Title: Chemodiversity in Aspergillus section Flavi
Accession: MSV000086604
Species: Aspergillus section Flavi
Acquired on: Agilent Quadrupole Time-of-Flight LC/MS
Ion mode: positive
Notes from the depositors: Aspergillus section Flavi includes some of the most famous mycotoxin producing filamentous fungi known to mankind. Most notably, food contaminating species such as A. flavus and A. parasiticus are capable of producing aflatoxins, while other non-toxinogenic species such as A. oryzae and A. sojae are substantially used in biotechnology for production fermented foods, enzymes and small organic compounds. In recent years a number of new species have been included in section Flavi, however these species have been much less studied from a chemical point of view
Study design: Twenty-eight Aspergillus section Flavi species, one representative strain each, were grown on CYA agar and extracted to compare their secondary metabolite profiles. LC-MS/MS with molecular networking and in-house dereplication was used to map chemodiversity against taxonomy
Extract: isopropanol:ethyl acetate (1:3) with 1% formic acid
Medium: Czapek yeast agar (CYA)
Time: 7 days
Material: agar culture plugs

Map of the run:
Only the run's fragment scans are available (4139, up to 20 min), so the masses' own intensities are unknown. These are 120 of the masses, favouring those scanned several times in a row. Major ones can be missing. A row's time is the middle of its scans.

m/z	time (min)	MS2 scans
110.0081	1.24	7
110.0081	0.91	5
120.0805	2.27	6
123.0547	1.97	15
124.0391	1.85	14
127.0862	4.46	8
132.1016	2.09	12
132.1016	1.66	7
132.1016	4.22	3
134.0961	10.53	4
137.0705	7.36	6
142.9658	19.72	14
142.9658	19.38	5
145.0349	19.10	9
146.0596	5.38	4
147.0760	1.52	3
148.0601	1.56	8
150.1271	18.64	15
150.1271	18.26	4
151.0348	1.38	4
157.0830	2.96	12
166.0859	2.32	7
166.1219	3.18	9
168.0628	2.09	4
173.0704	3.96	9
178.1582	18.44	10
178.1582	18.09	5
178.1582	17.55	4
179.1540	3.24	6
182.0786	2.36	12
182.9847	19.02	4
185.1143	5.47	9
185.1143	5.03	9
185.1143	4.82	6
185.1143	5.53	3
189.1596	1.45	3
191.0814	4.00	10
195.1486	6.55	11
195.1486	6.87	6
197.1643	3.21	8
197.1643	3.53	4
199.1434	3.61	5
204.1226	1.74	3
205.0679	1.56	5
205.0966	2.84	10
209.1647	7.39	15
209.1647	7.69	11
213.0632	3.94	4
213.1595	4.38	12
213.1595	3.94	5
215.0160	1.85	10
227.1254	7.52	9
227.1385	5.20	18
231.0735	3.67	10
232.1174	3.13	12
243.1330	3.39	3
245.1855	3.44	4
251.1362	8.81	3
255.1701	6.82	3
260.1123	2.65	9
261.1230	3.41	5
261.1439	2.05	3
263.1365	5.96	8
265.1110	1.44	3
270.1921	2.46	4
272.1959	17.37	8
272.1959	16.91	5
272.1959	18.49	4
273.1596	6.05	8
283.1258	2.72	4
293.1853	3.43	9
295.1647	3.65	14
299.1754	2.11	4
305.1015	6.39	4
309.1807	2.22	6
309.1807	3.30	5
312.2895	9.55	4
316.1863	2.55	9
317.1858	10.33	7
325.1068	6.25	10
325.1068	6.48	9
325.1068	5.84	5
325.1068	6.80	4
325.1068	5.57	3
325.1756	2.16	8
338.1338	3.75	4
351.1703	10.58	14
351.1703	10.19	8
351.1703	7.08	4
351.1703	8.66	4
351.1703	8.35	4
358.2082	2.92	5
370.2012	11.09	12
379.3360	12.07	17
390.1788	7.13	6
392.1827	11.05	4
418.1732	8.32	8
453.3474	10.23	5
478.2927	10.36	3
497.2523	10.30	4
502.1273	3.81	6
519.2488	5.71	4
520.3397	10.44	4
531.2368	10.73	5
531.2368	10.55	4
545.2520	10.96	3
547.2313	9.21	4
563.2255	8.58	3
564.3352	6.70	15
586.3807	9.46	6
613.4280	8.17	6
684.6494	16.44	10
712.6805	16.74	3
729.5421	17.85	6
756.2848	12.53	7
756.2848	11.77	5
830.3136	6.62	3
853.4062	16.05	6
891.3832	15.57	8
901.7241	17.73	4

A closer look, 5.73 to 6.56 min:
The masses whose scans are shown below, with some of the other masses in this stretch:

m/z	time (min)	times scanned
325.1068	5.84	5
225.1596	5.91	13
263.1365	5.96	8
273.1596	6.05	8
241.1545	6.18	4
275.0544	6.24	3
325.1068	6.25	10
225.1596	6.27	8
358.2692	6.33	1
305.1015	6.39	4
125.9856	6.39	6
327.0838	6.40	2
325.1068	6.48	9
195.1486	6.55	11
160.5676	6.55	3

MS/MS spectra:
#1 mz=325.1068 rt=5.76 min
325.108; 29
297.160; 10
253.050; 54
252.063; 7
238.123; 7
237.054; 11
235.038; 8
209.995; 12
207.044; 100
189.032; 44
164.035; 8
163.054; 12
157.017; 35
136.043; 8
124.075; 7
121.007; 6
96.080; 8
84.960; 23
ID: Neutral losses: C6H10O5 to 163.054. Small ions: 163.054 C13H7+, 124.075 C7H10NO+, 96.080 C6H10N+.

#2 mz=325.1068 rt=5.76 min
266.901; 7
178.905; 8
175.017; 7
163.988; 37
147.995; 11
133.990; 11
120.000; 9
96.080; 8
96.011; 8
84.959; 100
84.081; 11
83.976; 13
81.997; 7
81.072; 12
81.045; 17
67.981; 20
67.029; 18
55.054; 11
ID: Small ions: 96.080 C6H10N+, 84.081 C5H10N+, 81.045 C4H5N2+, 67.029 C3H3N2+, 55.054 C4H7+.

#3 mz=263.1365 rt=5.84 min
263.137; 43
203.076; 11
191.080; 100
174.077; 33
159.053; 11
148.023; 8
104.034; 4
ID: Best ion formula, uncertain: C12H20N2NaO3+. Estimated probability 0.59.
Ranked candidates for C12H20N2O3 [M+Na]+: CCC(C)(O)c1cnc(CC(C)C)c(=O)n1O, p=10% | none of these, p=90%
Annotated peaks: 263.137 precursor | 191.080 C8H12N2NaO2+ | 174.077 C8H11N2NaO+• | 159.053 C7H8N2NaO+

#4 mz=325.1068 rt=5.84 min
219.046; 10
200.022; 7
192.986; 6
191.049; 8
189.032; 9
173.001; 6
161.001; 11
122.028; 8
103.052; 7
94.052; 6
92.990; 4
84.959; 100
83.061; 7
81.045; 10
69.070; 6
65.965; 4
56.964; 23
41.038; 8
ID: Small ions: 83.061 C4H7N2+, 81.045 C4H5N2+, 69.070 C5H9+, 41.038 C3H5+.

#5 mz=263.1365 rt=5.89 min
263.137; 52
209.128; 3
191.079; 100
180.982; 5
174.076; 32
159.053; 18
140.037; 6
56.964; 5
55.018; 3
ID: Best ion formula, uncertain: C12H20N2NaO3+. Estimated probability 0.59.
Ranked candidates for C12H20N2O3 [M+Na]+: CCC(C)(O)c1cnc(CC(C)C)c(=O)n1O, p=10% | none of these, p=90%
Annotated peaks: 263.137 precursor | 191.079 C8H12N2NaO2+ | 174.076 C8H11N2NaO+• | 159.053 C7H8N2NaO+

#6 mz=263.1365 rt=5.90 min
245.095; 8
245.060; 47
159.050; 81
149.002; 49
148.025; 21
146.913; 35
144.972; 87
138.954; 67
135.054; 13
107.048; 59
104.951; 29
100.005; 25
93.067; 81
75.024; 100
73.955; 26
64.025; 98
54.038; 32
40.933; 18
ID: Best ion formula, uncertain: C12H20N2NaO3+. A better scan would help confirm this. Some main peaks are unassigned, so the spectrum may be mixed.

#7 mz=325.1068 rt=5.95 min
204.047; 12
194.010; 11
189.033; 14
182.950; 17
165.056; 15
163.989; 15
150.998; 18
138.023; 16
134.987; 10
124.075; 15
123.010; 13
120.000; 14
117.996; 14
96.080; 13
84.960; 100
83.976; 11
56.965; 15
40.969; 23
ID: Small ions: 96.080 C6H10N+.

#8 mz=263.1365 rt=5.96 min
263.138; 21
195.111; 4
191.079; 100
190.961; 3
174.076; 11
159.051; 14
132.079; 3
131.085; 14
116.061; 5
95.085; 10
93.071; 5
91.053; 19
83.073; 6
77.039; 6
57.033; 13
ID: Best ion formula, uncertain: C12H20N2NaO3+. Estimated probability 0.59.
Annotated peaks: 263.138 precursor | 191.079 C8H12N2NaO2+ | 174.076 C8H11N2NaO+• | 131.085 C10H11+ | 95.085 C7H11+ | 93.071 C7H9+ | 77.039 C6H5+ | 57.033 C3H5O+

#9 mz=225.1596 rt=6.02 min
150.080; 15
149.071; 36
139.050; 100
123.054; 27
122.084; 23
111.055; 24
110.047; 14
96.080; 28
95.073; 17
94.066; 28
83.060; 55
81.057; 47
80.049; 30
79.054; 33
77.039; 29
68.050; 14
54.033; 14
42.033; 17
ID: Tentatively 6-(2-hydroxybutan-2-yl)-3-(2-methylpropyl)-1H-pyrazin-2-one, CCC(C)(O)c1cnc(CC(C)C)c(=O)[nH]1 or a related isomer (C12H20N2O2, [M+H]+). Estimated probability 0.50.
Ranked candidates for C12H20N2O2 [M+H]+: 6-(2-hydroxybutan-2-yl)-3-(2-methylpropyl)-1H-pyrazin-2-one, CCC(C)(O)c1cnc(CC(C)C)c(=O)[nH]1, p=39% | Aspergillic acid, CCC(C)c1cnc(CC(C)C)c(=O)n1O, p=10% | Ochramide A, CC(C)Cc1cnc(C(O)C(C)C)c(=O)[nH]1, p=3% | none of these, p=48%
Annotated peaks: 139.050 C6H7N2O2+ | 123.054 C6H7N2O+ | 122.084 C7H10N2+• | 111.055 C5H7N2O+ | 110.047 C5H6N2O+• | 96.080 C6H10N+ | 94.066 C6H8N+ | 83.060 C4H7N2+ | 80.049 C5H6N+ | 79.054 C6H7+ | 77.039 C6H5+ | 68.050 C4H6N+ | 54.033 C3H4N+ | 42.033 C2H4N+

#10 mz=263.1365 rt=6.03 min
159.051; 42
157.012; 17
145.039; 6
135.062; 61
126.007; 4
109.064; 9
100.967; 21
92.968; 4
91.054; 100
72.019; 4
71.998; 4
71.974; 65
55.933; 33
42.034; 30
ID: Best ion formula, uncertain: C12H20N2NaO3+. A better scan would help confirm this. Some main peaks are unassigned, so the spectrum may be mixed.

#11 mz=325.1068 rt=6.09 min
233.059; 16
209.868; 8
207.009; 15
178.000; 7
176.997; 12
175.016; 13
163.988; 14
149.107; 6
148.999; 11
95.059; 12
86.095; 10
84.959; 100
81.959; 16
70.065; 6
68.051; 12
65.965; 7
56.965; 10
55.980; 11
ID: Small ions: 149.107 C9H13N2+, 70.065 C4H8N+.

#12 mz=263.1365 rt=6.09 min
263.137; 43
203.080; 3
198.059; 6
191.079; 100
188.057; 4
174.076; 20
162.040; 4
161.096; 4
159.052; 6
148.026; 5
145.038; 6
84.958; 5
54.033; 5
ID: Best ion formula, uncertain: C12H20N2NaO3+. Estimated probability 0.59.
Ranked candidates for C12H20N2O3 [M+Na]+: CCC(C)(O)c1cnc(CC(C)C)c(=O)n1O, p=10% | none of these, p=90%
Annotated peaks: 263.137 precursor | 191.079 C8H12N2NaO2+ | 174.076 C8H11N2NaO+• | 159.052 C7H8N2NaO+ | 145.038 C6H6N2NaO+ | 54.033 C3H4N+

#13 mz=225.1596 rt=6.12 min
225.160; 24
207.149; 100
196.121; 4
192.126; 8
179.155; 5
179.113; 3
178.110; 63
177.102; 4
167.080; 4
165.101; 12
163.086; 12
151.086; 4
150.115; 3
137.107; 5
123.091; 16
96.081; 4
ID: Likely formula C12H20N2O2 ([M+H]+, ion C12H21N2O2+). Estimated probability 0.81.
Annotated peaks: 225.160 precursor | 207.149 C12H19N2O+ | 178.110 C10H14N2O+• | 177.102 C10H13N2O+ | 165.101 C9H13N2O+ | 163.086 C9H11N2O+ | 151.086 C8H11N2O+ | 137.107 C8H13N2+ | 123.091 C7H11N2+ | 96.081 C6H10N+

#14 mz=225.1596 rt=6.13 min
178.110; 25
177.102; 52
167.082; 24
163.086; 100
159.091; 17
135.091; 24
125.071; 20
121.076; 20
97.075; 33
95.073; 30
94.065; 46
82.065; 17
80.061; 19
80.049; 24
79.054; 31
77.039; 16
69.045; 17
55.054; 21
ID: Likely formula C12H20N2O2 ([M+H]+, ion C12H21N2O2+). Estimated probability 0.82. Likely class: Diazines. A better scan would help confirm this.
Ranked candidates for C12H20N2O2 [M+H]+: 6-(2-hydroxybutan-2-yl)-3-(2-methylpropyl)-1H-pyrazin-2-one, CCC(C)(O)c1cnc(CC(C)C)c(=O)[nH]1, p=31% | Aspergillic acid, CCC(C)c1cnc(CC(C)C)c(=O)n1O, p=8% | Ochramide A, CC(C)Cc1cnc(C(O)C(C)C)c(=O)[nH]1, p=3% | none of these, p=58%
Annotated peaks: 178.110 C10H14N2O+• | 177.102 C10H13N2O+ | 167.082 C8H11N2O2+ | 163.086 C9H11N2O+ | 159.091 C10H11N2+ | 135.091 C8H11N2+ | 125.071 C6H9N2O+ | 121.076 C7H9N2+ | 97.075 C5H9N2+ | 94.065 C6H8N+ | 82.065 C5H8N+ | 80.049 C5H6N+ | 79.054 C6H7+ | 77.039 C6H5+ | 69.045 C3H5N2+ | 55.054 C4H7+

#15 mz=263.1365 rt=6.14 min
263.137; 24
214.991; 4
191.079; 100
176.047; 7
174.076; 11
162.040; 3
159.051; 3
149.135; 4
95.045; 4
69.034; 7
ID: Best ion formula, uncertain: C12H20N2NaO3+. Estimated probability 0.59.
Ranked candidates for C12H20N2O3 [M+Na]+: CCC(C)(O)c1cnc(CC(C)C)c(=O)n1O, p=10% | none of these, p=90%
Annotated peaks: 263.137 precursor | 191.079 C8H12N2NaO2+ | 174.076 C8H11N2NaO+• | 69.034 C4H5O+

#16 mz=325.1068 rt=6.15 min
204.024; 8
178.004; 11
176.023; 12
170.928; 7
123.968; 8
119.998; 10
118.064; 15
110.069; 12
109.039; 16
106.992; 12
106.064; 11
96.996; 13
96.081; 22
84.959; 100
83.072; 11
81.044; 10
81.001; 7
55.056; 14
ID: Best ion formula, uncertain: C19H17O5+. A better scan would help confirm this. Some main peaks are unassigned, so the spectrum may be mixed.

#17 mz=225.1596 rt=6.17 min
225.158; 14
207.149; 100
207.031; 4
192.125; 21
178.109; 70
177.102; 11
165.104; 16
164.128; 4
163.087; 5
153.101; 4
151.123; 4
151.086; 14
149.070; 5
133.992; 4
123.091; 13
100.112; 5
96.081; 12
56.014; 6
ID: Composition C12H21N2O2+; not identified further. Estimated probability 0.91.
Annotated peaks: 225.158 precursor | 207.149 C12H19N2O+ | 192.125 C11H16N2O+• | 178.109 C10H14N2O+• | 177.102 C10H13N2O+ | 163.087 C9H11N2O+ | 151.086 C8H11N2O+ | 123.091 C7H11N2+ | 100.112 C6H14N+ | 96.081 C6H10N+

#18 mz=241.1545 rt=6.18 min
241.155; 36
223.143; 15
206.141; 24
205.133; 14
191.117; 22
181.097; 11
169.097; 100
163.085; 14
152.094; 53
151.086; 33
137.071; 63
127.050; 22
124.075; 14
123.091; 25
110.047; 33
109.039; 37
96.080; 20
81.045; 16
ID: Likely formula C12H20N2O3 ([M+H]+, ion C12H21N2O3+). Estimated probability 0.97. Likely class: Diazines.
Ranked candidates for C12H20N2O3 [M+H]+: Neohydroxyaspergillic Acid, CC(C)Cc1ncc(C(O)C(C)C)n(O)c1=O, p=19% | CCC(C)(O)c1cnc(CC(C)C)c(=O)n1O, p=16% | none of these, p=65%
Annotated peaks: 241.155 precursor | 223.143 C12H19N2O2+ | 206.141 C12H18N2O+• | 205.133 C12H17N2O+ | 191.117 C11H15N2O+ | 181.097 C9H13N2O2+ | 169.097 C8H13N2O2+ | 163.085 C9H11N2O+ | 152.094 C8H12N2O+• | 151.086 C8H11N2O+ | 137.071 C7H9N2O+ | 127.050 C5H7N2O2+ | 124.075 C7H10NO+ | 123.091 C7H11N2+ | 110.047 C5H6N2O+• | 109.039 C5H5N2O+ | 96.080 C6H10N+ | 81.045 C4H5N2+

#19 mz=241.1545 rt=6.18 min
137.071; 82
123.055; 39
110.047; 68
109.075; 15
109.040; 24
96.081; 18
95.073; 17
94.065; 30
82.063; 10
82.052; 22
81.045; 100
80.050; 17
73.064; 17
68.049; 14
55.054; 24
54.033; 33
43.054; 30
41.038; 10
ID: Likely formula C12H20N2O3 ([M+H]+, ion C12H21N2O3+). Estimated probability 0.94. Likely class: Diazines.
Ranked candidates for C12H20N2O3 [M+H]+: CCC(C)(O)c1cnc(CC(C)C)c(=O)n1O, p=23% | Neohydroxyaspergillic Acid, CC(C)Cc1ncc(C(O)C(C)C)n(O)c1=O, p=19% | none of these, p=58%
Annotated peaks: 137.071 C7H9N2O+ | 123.055 C6H7N2O+ | 110.047 C5H6N2O+• | 109.075 C6H9N2+ | 109.040 C5H5N2O+ | 96.081 C6H10N+ | 94.065 C6H8N+ | 81.045 C4H5N2+ | 80.050 C5H6N+ | 73.064 C4H9O+ | 68.049 C4H6N+ | 55.054 C4H7+ | 54.033 C3H4N+ | 43.054 C3H7+ | 41.038 C3H5+

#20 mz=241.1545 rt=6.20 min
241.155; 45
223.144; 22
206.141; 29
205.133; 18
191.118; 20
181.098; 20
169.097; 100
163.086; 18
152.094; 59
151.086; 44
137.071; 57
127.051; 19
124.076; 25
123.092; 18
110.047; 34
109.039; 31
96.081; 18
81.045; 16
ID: Likely formula C12H20N2O3 ([M+H]+, ion C12H21N2O3+). Estimated probability 0.97. Likely class: Diazines.
Ranked candidates for C12H20N2O3 [M+H]+: Neohydroxyaspergillic Acid, CC(C)Cc1ncc(C(O)C(C)C)n(O)c1=O, p=19% | CCC(C)(O)c1cnc(CC(C)C)c(=O)n1O, p=16% | none of these, p=65%
Annotated peaks: 241.155 precursor | 223.144 C12H19N2O2+ | 206.141 C12H18N2O+• | 205.133 C12H17N2O+ | 191.118 C11H15N2O+ | 169.097 C8H13N2O2+ | 163.086 C9H11N2O+ | 152.094 C8H12N2O+• | 151.086 C8H11N2O+ | 137.071 C7H9N2O+ | 127.051 C5H7N2O2+ | 124.076 C7H10NO+ | 123.092 C7H11N2+ | 110.047 C5H6N2O+• | 109.039 C5H5N2O+ | 96.081 C6H10N+ | 81.045 C4H5N2+

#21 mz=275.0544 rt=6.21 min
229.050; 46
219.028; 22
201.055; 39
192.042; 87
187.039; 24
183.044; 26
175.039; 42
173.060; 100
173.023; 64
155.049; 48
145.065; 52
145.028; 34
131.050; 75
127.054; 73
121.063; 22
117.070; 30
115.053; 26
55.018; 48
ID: [M+H]+ of C14H10O6; best candidate, uncertain: Parasperone A, O=c1cc(CO)oc2cc3cc(O)cc(O)c3c(O)c12. Estimated probability 0.54.
Ranked candidates for C14H10O6 [M+H]+: Parasperone A, O=c1cc(CO)oc2cc3cc(O)cc(O)c3c(O)c12, p=54% | none of these, p=46%
Annotated peaks: 219.028 C11H7O5+ | 201.055 C12H9O3+ | 187.039 C11H7O3+ | 183.044 C12H7O2+ | 175.039 C10H7O3+ | 173.060 C11H9O2+ | 155.049 C11H7O+ | 145.065 C10H9O+ | 145.028 C9H5O2+ | 131.050 C9H7O+ | 127.054 C10H7+ | 115.053 C9H7+ | 55.018 C3H3O+

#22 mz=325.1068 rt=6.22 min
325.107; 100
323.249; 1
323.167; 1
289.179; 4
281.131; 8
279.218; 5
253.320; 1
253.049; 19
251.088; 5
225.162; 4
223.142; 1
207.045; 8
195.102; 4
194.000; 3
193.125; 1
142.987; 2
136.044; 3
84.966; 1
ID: Best ion formula, uncertain: C19H17O5+. A better scan would help confirm this.

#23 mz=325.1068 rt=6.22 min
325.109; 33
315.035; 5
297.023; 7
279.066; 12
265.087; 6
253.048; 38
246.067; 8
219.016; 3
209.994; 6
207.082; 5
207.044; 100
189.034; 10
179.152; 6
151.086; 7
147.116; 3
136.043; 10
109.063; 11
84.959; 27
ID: Best ion formula, uncertain: C19H17O5+. A better scan would help confirm this. Estimated probability 0.73.

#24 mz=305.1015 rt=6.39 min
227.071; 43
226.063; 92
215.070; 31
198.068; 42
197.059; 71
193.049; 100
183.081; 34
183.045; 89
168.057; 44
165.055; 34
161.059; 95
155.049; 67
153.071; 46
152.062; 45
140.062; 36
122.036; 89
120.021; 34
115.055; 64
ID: Best ion formula, uncertain: C16H17O6+. Estimated probability 0.90.
Annotated peaks: 215.070 C13H11O3+ | 197.059 C13H9O2+ | 193.049 C10H9O4+ | 183.045 C12H7O2+ | 168.057 C12H8O+• | 165.055 C9H9O3+ | 161.059 C10H9O2+ | 155.049 C11H7O+ | 152.062 C12H8+• | 140.062 C11H8+• | 122.036 C7H6O2+• | 120.021 C7H4O2+• | 115.055 C9H7+

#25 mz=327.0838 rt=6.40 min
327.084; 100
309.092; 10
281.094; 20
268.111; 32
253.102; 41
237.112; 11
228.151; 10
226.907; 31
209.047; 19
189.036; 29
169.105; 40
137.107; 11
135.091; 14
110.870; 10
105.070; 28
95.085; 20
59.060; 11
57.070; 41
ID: Composition C16H16NaO6+; not identified further. This ion alone may not settle the call. Some main peaks are unassigned, so the spectrum may be mixed.

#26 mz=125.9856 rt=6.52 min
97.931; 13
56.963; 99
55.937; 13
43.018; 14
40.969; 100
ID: Reads as inorganic or metal-containing ion. Estimated probability 0.80.

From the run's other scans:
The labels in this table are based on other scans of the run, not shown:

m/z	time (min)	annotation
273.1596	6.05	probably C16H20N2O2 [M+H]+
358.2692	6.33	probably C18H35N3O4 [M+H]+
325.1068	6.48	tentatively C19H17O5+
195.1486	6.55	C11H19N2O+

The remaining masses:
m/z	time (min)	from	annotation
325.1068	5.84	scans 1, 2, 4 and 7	not assigned
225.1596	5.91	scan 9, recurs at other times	tentatively 6-(2-hydroxybutan-2-yl)-3-(2-methylpropyl)-1H-pyrazin-2-one or an isomer, C12H20N2O2 [M+H]+ (perhaps background, or a peak's tail)
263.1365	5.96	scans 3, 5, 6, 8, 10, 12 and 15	tentatively C12H20N2NaO3+
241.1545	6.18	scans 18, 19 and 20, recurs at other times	probably C12H20N2O3 [M+H]+ (perhaps background, or a peak's tail)
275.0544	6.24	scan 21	tentatively Parasperone A, C14H10O6 [M+H]+
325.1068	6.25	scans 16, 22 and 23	tentatively C19H17O5+ (the spectrum may be mixed)
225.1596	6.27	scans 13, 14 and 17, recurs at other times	probably C12H20N2O2 [M+H]+ (perhaps background, or a peak's tail)
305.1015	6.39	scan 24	tentatively C16H17O6+
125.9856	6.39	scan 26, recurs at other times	probably an inorganic or metal-containing ion (perhaps background, or a peak's tail)
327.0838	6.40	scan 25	probably C16H16NaO6+ (the spectrum may be mixed)
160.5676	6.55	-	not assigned